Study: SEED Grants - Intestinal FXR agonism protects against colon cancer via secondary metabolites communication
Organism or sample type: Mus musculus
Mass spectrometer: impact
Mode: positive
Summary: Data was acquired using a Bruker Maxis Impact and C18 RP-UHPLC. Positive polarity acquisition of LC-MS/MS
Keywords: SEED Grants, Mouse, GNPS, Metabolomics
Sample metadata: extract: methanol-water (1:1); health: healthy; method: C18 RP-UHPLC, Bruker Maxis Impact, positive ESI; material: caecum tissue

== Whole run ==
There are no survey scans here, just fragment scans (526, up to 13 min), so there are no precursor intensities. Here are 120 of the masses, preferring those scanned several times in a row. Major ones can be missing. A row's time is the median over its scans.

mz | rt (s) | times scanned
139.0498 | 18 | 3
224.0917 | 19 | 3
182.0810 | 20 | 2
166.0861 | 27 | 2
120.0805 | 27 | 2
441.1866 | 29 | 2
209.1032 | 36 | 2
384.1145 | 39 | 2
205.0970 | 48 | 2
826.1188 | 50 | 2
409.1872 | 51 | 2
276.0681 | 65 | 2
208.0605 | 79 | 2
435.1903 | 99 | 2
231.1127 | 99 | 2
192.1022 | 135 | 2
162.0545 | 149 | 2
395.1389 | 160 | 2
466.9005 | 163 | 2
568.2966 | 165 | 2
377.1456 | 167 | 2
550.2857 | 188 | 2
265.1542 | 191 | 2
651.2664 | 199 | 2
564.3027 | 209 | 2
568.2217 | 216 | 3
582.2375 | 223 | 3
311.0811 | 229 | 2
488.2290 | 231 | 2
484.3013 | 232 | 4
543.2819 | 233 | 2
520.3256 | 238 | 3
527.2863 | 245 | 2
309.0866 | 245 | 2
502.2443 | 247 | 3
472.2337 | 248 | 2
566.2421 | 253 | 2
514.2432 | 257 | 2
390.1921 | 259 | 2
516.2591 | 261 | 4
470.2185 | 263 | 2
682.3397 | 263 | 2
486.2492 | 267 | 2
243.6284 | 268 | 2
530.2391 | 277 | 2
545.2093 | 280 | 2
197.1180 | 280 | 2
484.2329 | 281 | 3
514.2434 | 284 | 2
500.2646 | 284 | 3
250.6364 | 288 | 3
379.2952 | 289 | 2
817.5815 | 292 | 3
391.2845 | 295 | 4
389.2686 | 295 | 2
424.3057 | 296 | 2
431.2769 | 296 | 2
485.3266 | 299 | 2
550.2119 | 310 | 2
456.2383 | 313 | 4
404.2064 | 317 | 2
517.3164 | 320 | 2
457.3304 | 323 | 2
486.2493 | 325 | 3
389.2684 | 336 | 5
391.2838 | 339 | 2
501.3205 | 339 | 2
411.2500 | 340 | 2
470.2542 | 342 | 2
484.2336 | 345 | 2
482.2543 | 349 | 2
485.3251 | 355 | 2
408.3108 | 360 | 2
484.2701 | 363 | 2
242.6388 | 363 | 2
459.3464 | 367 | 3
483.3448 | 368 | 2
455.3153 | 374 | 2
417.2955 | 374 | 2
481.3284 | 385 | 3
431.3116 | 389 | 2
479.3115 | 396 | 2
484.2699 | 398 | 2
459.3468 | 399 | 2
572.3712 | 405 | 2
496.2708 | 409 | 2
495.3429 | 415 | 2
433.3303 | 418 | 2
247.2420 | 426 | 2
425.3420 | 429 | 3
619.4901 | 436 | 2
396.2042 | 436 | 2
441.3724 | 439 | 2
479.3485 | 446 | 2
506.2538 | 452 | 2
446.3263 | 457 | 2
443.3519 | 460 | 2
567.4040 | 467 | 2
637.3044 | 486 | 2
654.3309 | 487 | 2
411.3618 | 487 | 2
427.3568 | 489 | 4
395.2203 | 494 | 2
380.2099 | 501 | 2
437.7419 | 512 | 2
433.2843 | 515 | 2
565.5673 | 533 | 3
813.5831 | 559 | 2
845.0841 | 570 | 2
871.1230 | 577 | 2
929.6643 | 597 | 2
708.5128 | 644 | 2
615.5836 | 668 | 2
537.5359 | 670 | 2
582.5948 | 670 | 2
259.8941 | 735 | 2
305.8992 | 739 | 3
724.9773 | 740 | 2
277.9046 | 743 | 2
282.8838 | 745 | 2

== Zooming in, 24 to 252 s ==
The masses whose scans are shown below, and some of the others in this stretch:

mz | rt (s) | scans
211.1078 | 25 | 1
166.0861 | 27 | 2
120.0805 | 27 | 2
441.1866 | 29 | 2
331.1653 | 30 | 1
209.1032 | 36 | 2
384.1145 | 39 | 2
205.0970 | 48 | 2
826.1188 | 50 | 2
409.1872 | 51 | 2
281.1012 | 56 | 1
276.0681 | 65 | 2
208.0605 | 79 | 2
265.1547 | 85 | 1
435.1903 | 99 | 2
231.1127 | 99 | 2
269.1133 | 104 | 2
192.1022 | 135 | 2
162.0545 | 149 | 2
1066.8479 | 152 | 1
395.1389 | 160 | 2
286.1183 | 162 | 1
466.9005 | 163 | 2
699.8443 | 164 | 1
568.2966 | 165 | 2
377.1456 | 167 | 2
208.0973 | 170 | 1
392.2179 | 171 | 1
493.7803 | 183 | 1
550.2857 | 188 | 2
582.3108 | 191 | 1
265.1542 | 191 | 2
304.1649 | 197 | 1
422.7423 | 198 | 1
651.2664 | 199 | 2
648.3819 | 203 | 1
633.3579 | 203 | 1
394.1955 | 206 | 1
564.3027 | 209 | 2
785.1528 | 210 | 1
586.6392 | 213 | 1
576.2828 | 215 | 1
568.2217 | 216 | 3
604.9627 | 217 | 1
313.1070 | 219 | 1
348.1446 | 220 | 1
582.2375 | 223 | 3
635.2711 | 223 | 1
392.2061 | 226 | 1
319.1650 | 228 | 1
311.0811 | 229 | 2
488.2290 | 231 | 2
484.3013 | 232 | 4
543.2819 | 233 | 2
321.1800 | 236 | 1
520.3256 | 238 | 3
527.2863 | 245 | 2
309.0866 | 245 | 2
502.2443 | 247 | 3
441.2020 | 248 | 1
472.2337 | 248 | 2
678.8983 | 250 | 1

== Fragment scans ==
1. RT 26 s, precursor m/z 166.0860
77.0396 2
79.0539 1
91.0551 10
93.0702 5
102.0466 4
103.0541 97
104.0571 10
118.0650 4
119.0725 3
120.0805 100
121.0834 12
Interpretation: Putatively Phenylalanine (C9H11NO2, [M+H]+): c1ccc(CC(N)C(=O)O)cc1. Compound class: Organic acids and derivatives / Carboxylic acids and derivatives.
Assigned peaks:
- 79.0539 C6H7+
- 91.0551 C7H7+ benzyl/tropylium
- 93.0702 C7H9+
- 103.0541 C8H7+
- 120.0805 C8H10N+ phenylalanine immonium

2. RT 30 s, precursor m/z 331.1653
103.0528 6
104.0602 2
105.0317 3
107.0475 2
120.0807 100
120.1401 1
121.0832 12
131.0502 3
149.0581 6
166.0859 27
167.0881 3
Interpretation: Appears at about the same time as scan 1, and the two masses fit one molecule, C9H11NO2, as [M+H]+ there and [2M+H]+ here. Neutral formula C9H11NO2 ([2M+H]+); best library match Phenylalanine, SMILES NC(Cc1ccccc1)C(=O)O. Belongs to Carboxylic acids and derivatives.
Assigned peaks:
- 120.0807 C8H10N+ phenylalanine immonium
- 166.0859 C9H12NO2+

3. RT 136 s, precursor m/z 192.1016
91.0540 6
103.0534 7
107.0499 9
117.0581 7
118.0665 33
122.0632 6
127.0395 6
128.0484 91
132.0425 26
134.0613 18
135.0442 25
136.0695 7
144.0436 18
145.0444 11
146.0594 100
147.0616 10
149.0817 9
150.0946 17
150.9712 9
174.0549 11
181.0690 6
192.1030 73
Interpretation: The ion is C11H14NO2+. This scan alone may not settle the call. Estimated probability 0.98.
Assigned peaks:
- 91.0540 C7H7+
- 103.0534 C8H7+
- 107.0499 C7H7O+
- 128.0484 C9H6N+
- 135.0442 C8H7O2+
- 144.0436 C9H6NO+
- 146.0594 C9H8NO+
- 192.1030 C11H14NO2+ precursor

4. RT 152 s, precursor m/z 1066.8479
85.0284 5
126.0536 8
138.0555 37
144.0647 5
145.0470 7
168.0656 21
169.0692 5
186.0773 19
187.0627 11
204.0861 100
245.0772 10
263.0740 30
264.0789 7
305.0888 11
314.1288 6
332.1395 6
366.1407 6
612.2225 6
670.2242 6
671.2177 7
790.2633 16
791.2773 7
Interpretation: Small ions: 168.0656 C8H10NO3+, 85.0284 C4H5O2+.

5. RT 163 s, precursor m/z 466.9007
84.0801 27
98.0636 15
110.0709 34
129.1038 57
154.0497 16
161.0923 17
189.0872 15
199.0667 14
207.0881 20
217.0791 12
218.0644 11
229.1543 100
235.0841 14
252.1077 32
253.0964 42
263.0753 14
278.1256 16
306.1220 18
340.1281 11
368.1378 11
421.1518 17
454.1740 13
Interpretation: Small ions: 161.0923 C6H13N2O3+, 154.0497 C7H8NO3+, 110.0709 C5H8N3+, 84.0801 C5H10N+. Possible markers: 110.0709 (histidine immonium), 84.0801 (lysine or pipecolate immonium).

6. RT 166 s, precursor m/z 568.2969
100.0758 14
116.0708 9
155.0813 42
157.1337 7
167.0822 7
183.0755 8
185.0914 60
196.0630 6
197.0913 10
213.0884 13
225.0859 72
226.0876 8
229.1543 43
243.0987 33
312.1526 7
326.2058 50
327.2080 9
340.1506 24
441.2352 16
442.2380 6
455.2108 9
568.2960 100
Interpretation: Small ions: 157.1337 C8H17N2O+, 155.0813 C7H11N2O2+, 116.0708 C5H10NO2+, 100.0758 C5H10NO+.

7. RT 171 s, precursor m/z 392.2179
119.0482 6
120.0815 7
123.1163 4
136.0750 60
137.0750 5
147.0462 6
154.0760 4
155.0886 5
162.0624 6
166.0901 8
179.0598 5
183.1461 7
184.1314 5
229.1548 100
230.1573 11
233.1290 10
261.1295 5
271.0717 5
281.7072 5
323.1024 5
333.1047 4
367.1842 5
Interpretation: Ion C20H30N3O5+, likely [M+H]+ of C20H29N3O5; structure open. Estimated probability 0.92.
Ranked candidates for C20H29N3O5 [M+H]+:
- Tyr-Pro-Ile, CCC(C)C(NC(=O)C1CCCN1C(=O)C(N)Cc1ccc(O)cc1)C(=O)O (23%)
- Tyr-Pro-Leu, CC(C)CC(NC(=O)C1CCCN1C(=O)C(N)Cc1ccc(O)cc1)C(=O)O (10%)
- Tyr-Leu-Pro, CC(C)CC(NC(=O)C(N)Cc1ccc(O)cc1)C(=O)N1CCCC1C(=O)O (4%)
- something else (63%)
Assigned peaks:
- 119.0482 C8H7O+
- 120.0815 C8H10N+
- 123.1163 C9H15+
- 136.0750 C8H10NO+
- 179.0598 C12H7N2+
- 229.1548 C11H21N2O3+
- 233.1290 C13H17N2O2+

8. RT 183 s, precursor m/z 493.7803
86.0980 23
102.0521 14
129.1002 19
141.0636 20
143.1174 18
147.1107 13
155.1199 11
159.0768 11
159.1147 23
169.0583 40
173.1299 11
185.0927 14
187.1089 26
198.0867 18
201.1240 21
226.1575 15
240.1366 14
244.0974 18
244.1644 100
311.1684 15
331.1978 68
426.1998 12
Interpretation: Small ions: 159.0768 C6H11N2O3+, 143.1174 C7H15N2O+.

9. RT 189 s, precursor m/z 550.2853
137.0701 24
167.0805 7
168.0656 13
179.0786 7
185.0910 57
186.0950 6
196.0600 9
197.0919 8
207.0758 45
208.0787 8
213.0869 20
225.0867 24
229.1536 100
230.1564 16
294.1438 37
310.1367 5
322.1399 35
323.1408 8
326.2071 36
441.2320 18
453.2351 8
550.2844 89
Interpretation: Ion C26H40N5O8+, likely [M+H]+ of C26H39N5O8; structure open. Estimated probability 0.93.
Assigned peaks:
- 137.0701 C7H9N2O+
- 167.0805 C8H11N2O2+
- 168.0656 C8H10NO3+
- 185.0910 C8H13N2O3+
- 196.0600 C9H10NO4+
- 197.0919 C9H13N2O3+
- 207.0758 C10H11N2O3+
- 213.0869 C9H13N2O4+
- 225.0867 C10H13N2O4+
- 229.1536 C11H21N2O3+
- 294.1438 C14H20N3O4+
- 322.1399 C15H20N3O5+
- 326.2071 C16H28N3O4+
- 441.2320 C20H33N4O7+
- 550.2844 C26H40N5O8+ precursor

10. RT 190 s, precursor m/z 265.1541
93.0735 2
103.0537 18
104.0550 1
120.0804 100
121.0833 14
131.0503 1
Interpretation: Likely Phenylalanylvaline, CC(C)C(NC(=O)C(N)Cc1ccccc1)C(=O)O or a close isomer (C14H20N2O3, [M+H]+). Estimated probability 0.83. Likely class: Carboxylic acids and derivatives.
Ranked candidates for C14H20N2O3 [M+H]+:
- Phenylalanylvaline, CC(C)C(NC(=O)C(N)Cc1ccccc1)C(=O)O (50%)
- something else (50%)
Assigned peaks:
- 103.0537 C8H7+
- 120.0804 C8H10N+

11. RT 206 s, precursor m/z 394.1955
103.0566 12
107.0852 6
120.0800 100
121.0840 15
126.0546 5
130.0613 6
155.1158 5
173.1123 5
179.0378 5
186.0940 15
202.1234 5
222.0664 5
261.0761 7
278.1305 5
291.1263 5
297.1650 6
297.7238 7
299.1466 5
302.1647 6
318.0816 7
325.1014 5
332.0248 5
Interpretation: Best ion formula, uncertain: C19H28N3O6+. This scan alone may not settle the call. Estimated probability 0.51.
Ranked candidates for C19H27N3O6 [M+H]+:
- Phe-Asp-Ile, CCC(C)C(NC(=O)C(CC(=O)O)NC(=O)C(N)Cc1ccccc1)C(=O)O (11%)
- Leu-Asp-Phe, CC(C)CC(N)C(=O)NC(CC(=O)O)C(=O)NC(Cc1ccccc1)C(=O)O (3%)
- Asp-Leu-Phe, CC(C)CC(NC(=O)C(N)CC(=O)O)C(=O)NC(Cc1ccccc1)C(=O)O (3%)
- something else (83%)
Assigned peaks:
- 107.0852 C8H11+
- 120.0800 C8H10N+
- 126.0546 C6H8NO2+
- 130.0613 C4H8N3O2+
- 261.0761 C14H13O5+

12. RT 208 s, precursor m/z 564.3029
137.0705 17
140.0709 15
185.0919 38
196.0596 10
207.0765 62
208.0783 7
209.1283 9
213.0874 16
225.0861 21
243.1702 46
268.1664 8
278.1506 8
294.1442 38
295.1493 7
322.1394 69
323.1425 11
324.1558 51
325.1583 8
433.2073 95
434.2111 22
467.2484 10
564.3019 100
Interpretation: Ion C27H42N5O8+, likely [M+H]+ of C27H41N5O8; structure open. Estimated probability 0.87.
Ranked candidates for C27H41N5O8 [M+H]+:
- CCC(C)C1NC(=O)C2CCCCN2C(=O)C2CCCN2C(=O)CC(C(=O)O)NC(=O)C2CC(CCN2)OC1=O (47%)
- something else (53%)
Assigned peaks:
- 137.0705 C7H9N2O+
- 140.0709 C7H10NO2+
- 185.0919 C8H13N2O3+
- 196.0596 C9H10NO4+
- 207.0765 C10H11N2O3+
- 209.1283 C11H17N2O2+
- 213.0874 C9H13N2O4+
- 225.0861 C10H13N2O4+
- 243.1702 C12H23N2O3+
- 294.1442 C14H20N3O4+
- 322.1394 C15H20N3O5+
- 324.1558 C15H22N3O5+
- 433.2073 C21H29N4O6+
- 467.2484 C22H35N4O7+
- 564.3019 C27H42N5O8+ precursor

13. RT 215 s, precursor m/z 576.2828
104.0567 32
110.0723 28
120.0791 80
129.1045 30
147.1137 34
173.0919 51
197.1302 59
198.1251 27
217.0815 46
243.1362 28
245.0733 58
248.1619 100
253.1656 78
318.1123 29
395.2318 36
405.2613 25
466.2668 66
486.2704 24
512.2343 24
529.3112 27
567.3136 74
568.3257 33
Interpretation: Small ions: 173.0919 C7H13N2O3+.

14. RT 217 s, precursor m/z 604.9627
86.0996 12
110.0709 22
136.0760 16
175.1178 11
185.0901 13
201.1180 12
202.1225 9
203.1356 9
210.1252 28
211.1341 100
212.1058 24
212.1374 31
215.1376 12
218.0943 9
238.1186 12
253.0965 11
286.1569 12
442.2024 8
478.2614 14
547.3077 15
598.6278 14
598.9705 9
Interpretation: Small ions: 136.0760 C8H10NO+, 110.0709 C5H8N3+. Possible markers: 136.0760 (tyrosine immonium), 110.0709 (histidine immonium).

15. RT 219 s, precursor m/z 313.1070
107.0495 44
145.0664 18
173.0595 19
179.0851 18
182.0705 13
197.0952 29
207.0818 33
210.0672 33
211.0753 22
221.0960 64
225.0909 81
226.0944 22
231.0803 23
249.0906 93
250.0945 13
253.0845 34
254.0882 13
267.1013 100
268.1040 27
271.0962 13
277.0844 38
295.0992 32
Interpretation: Ion C18H17O5+, likely [M+H]+ of C18H16O5; structure open. Estimated probability 0.89.
Assigned peaks:
- 107.0495 C7H7O+
- 173.0595 C11H9O2+
- 179.0851 C14H11+
- 197.0952 C14H13O+
- 210.0672 C14H10O2+•
- 211.0753 C14H11O2+
- 221.0960 C16H13O+
- 225.0909 C15H13O2+
- 231.0803 C17H11O+
- 249.0906 C17H13O2+
- 253.0845 C16H13O3+
- 267.1013 C17H15O3+
- 271.0962 C16H15O4+
- 277.0844 C18H13O3+

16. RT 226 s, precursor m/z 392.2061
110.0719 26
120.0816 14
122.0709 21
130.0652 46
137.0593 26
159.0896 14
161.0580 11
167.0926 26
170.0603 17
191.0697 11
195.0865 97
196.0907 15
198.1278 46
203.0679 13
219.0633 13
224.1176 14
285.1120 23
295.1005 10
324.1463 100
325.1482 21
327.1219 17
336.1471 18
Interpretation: Small ions: 167.0926 C7H11N4O+, 130.0652 C9H8N+, 122.0709 C6H8N3+. Possible markers: 130.0652 (indole methylene).

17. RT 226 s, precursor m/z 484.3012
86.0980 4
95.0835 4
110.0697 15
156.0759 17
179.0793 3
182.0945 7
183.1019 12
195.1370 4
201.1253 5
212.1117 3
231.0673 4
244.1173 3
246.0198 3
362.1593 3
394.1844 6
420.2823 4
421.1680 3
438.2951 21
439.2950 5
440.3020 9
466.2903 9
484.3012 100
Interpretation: Mass differences fit H2O to 466.2903, CH2O2 to 438.2951. Small ions: 156.0759 C6H10N3O2+.

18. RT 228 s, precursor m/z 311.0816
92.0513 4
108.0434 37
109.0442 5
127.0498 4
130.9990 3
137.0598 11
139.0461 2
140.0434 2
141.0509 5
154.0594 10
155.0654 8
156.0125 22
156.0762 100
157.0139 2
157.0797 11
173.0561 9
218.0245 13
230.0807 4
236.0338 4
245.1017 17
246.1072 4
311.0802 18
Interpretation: Likely Sulfadimethoxine, COc1cc(NS(=O)(=O)c2ccc(N)cc2)nc(OC)n1 (C12H14N4O4S, [M+H]+). Estimated probability 0.77. Likely class: Benzene and substituted derivatives.
Ranked candidates for C12H14N4O4S [M+H]+:
- Sulfadimethoxine, COc1cc(NS(=O)(=O)c2ccc(N)cc2)nc(OC)n1 (77%)
- sulphamoprine, COc1cc(OC)nc(NS(=O)(=O)c2ccc(N)cc2)n1 (9%)
- Sulfadoxine, COc1ncnc(NS(=O)(=O)c2ccc(N)cc2)c1OC (5%)
- something else (9%)
Assigned peaks:
- 108.0434 C6H6NO+
- 137.0598 C8H9O2+
- 156.0762 C6H10N3O2+
- 173.0561 C6H9N2O4+
- 218.0245 C9H6N4OS+•
- 311.0802 C12H15N4O4S+ precursor

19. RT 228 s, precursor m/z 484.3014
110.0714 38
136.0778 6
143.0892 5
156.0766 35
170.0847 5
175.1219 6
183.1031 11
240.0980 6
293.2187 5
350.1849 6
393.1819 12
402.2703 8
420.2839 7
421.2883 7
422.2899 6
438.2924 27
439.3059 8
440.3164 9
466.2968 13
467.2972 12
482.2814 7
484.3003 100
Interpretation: Mass differences fit CH2O2 + H2O to 420.2839. Small ions: 156.0766 C6H10N3O2+, 110.0714 C5H8N3+. Possible markers: 110.0714 (histidine immonium).

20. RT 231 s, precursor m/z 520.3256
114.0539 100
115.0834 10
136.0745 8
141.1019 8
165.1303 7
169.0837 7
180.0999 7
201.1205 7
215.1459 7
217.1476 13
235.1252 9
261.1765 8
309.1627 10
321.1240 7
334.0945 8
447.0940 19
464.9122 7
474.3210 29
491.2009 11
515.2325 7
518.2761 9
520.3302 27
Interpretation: Mass differences fit CH2O2 to 474.3210. Small ions: 141.1019 C7H13N2O+.

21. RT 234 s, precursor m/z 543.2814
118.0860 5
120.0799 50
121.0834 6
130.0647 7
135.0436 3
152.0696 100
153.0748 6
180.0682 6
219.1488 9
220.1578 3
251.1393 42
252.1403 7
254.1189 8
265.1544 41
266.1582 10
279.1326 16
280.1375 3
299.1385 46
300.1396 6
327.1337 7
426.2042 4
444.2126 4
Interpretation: Ion C28H39N4O7+, likely [M+H]+ of C28H38N4O7; structure open. Estimated probability 0.97. Likely class: Polypeptides.
Assigned peaks:
- 118.0860 C5H12NO2+
- 120.0799 C8H10N+
- 130.0647 C9H8N+
- 152.0696 C8H10NO2+
- 219.1488 C13H19N2O+
- 251.1393 C13H19N2O3+
- 265.1544 C14H21N2O3+
- 279.1326 C14H19N2O4+
- 299.1385 C17H19N2O3+
- 327.1337 C18H19N2O4+

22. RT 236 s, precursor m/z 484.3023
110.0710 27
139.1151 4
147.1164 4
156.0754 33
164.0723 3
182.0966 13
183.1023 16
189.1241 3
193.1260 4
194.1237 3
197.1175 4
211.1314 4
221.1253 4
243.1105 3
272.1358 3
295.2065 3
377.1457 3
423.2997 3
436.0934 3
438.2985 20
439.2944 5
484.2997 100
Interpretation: Small ions: 147.1164 C11H15+, 110.0710 C5H8N3+. Possible markers: 110.0710 (histidine immonium).

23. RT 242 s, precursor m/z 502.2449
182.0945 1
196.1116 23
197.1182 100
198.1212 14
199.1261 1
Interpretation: Best ion formula, uncertain: C27H36NO8+. This scan alone may not settle the call.

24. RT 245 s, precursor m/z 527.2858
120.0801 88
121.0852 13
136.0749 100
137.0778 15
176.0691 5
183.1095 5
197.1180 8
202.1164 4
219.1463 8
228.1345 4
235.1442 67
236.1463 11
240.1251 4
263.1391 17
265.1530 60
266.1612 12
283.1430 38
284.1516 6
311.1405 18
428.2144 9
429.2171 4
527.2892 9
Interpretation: Ion C28H39N4O6+, likely [M+H]+ of C28H38N4O6; structure open. Estimated probability 0.98. Likely class: Polypeptides.
Ranked candidates for C28H38N4O6 [M+H]+:
- CC(C)C(N)C(=O)NC(Cc1ccc(O)cc1)C(=O)NC(Cc1ccccc1)C(=O)NC(C(=O)O)C(C)C (in silico) (19%)
- something else (81%)
Assigned peaks:
- 120.0801 C8H10N+
- 136.0749 C8H10NO+
- 235.1442 C13H19N2O2+
- 263.1391 C14H19N2O3+
- 266.1612 C14H22N2O3+•
- 283.1430 C17H19N2O2+
- 527.2892 C28H39N4O6+ precursor

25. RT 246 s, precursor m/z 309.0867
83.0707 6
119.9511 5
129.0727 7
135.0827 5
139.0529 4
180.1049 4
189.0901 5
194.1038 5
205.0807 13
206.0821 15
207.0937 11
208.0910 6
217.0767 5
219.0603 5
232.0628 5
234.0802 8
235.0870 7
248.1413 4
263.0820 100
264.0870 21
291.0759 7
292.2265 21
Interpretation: Ion C17H13N2O4+, likely [M+H]+ of C17H12N2O4; structure open. This scan alone may not settle the call. Estimated probability 0.87.
Ranked candidates for C17H12N2O4 [M+H]+:
- Flazin, O=C(O)c1cc2c([nH]c3ccccc32)c(-c2ccc(CO)o2)n1 (38%)
- Chaetominedione, O=c1[nH]c(O)c2cc3ccccc3nc2c1-c1ccc(CO)o1 (7%)
- something else (55%)
Assigned peaks:
- 235.0870 C15H11N2O+
- 263.0820 C16H11N2O2+
- 291.0759 C17H11N2O3+

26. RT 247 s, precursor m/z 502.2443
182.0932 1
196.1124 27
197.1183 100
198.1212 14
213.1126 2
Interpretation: Best ion formula, uncertain: C27H36NO8+. This scan alone may not settle the call.

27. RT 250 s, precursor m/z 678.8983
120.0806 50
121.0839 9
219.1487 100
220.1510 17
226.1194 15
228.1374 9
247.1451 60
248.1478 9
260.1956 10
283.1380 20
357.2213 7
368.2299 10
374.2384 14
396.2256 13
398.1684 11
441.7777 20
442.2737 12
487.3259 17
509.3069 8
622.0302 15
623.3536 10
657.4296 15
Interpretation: Small ions: 120.0806 C8H10N+. Possible markers: 120.0806 (phenylalanine immonium).

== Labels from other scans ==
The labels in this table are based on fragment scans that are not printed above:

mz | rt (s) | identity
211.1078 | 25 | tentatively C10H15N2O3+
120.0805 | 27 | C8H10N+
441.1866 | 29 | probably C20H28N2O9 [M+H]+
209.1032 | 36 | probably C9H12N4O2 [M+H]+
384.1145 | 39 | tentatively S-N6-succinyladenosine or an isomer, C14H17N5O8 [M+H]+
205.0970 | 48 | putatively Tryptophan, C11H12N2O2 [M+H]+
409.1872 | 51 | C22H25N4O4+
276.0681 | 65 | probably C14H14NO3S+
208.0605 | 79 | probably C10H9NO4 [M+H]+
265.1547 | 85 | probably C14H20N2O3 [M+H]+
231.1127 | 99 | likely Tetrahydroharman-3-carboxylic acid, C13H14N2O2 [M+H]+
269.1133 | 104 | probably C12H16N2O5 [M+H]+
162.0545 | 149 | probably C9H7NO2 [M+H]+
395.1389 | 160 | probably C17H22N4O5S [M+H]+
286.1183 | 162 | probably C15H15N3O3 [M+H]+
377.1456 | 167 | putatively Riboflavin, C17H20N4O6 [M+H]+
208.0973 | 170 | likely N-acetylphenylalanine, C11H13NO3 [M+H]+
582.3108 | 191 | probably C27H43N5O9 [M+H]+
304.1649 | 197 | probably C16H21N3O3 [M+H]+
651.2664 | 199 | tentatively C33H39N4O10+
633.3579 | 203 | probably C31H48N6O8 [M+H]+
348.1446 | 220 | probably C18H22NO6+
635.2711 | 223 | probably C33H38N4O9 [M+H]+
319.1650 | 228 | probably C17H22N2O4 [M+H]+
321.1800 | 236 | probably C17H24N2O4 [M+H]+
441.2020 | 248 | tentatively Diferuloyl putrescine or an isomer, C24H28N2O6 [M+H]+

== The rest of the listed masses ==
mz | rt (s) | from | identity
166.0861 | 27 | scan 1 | putatively Phenylalanine, C9H11NO2 [M+H]+
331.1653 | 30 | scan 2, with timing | probably [2M+H]+ of the molecule that gives 166.0861 (putatively Phenylalanine)
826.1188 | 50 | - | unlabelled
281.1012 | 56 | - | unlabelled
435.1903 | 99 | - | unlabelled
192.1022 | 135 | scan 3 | probably C11H14NO2+
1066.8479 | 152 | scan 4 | unlabelled
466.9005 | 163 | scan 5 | unlabelled
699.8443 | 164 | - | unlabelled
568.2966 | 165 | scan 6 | unlabelled
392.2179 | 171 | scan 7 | probably C20H29N3O5 [M+H]+
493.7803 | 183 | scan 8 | unlabelled
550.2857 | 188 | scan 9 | probably C26H39N5O8 [M+H]+
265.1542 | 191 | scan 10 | likely Phenylalanylvaline or an isomer, C14H20N2O3 [M+H]+
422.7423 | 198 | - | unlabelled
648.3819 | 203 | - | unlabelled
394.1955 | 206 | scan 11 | tentatively C19H28N3O6+
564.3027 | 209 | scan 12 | probably C27H41N5O8 [M+H]+
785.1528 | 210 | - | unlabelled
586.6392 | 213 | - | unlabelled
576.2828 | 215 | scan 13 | unlabelled
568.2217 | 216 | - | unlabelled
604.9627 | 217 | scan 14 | unlabelled
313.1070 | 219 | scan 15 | probably C18H16O5 [M+H]+
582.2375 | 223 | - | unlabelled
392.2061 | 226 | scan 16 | unlabelled
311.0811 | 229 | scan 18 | likely Sulfadimethoxine, C12H14N4O4S [M+H]+, often an added standard
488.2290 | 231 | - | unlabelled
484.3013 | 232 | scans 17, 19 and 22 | unlabelled
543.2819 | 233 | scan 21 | probably C28H38N4O7 [M+H]+
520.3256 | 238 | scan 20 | unlabelled
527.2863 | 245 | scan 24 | probably C28H38N4O6 [M+H]+
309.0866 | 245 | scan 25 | probably C17H12N2O4 [M+H]+
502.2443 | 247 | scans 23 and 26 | tentatively C27H36NO8+
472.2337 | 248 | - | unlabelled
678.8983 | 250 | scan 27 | unlabelled

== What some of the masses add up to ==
- At 27 s, 2 masses probably come from one molecule, putatively Phenylalanine (C9H11NO2): 166.0861 [M+H]+ and 331.1653 [2M+H]+.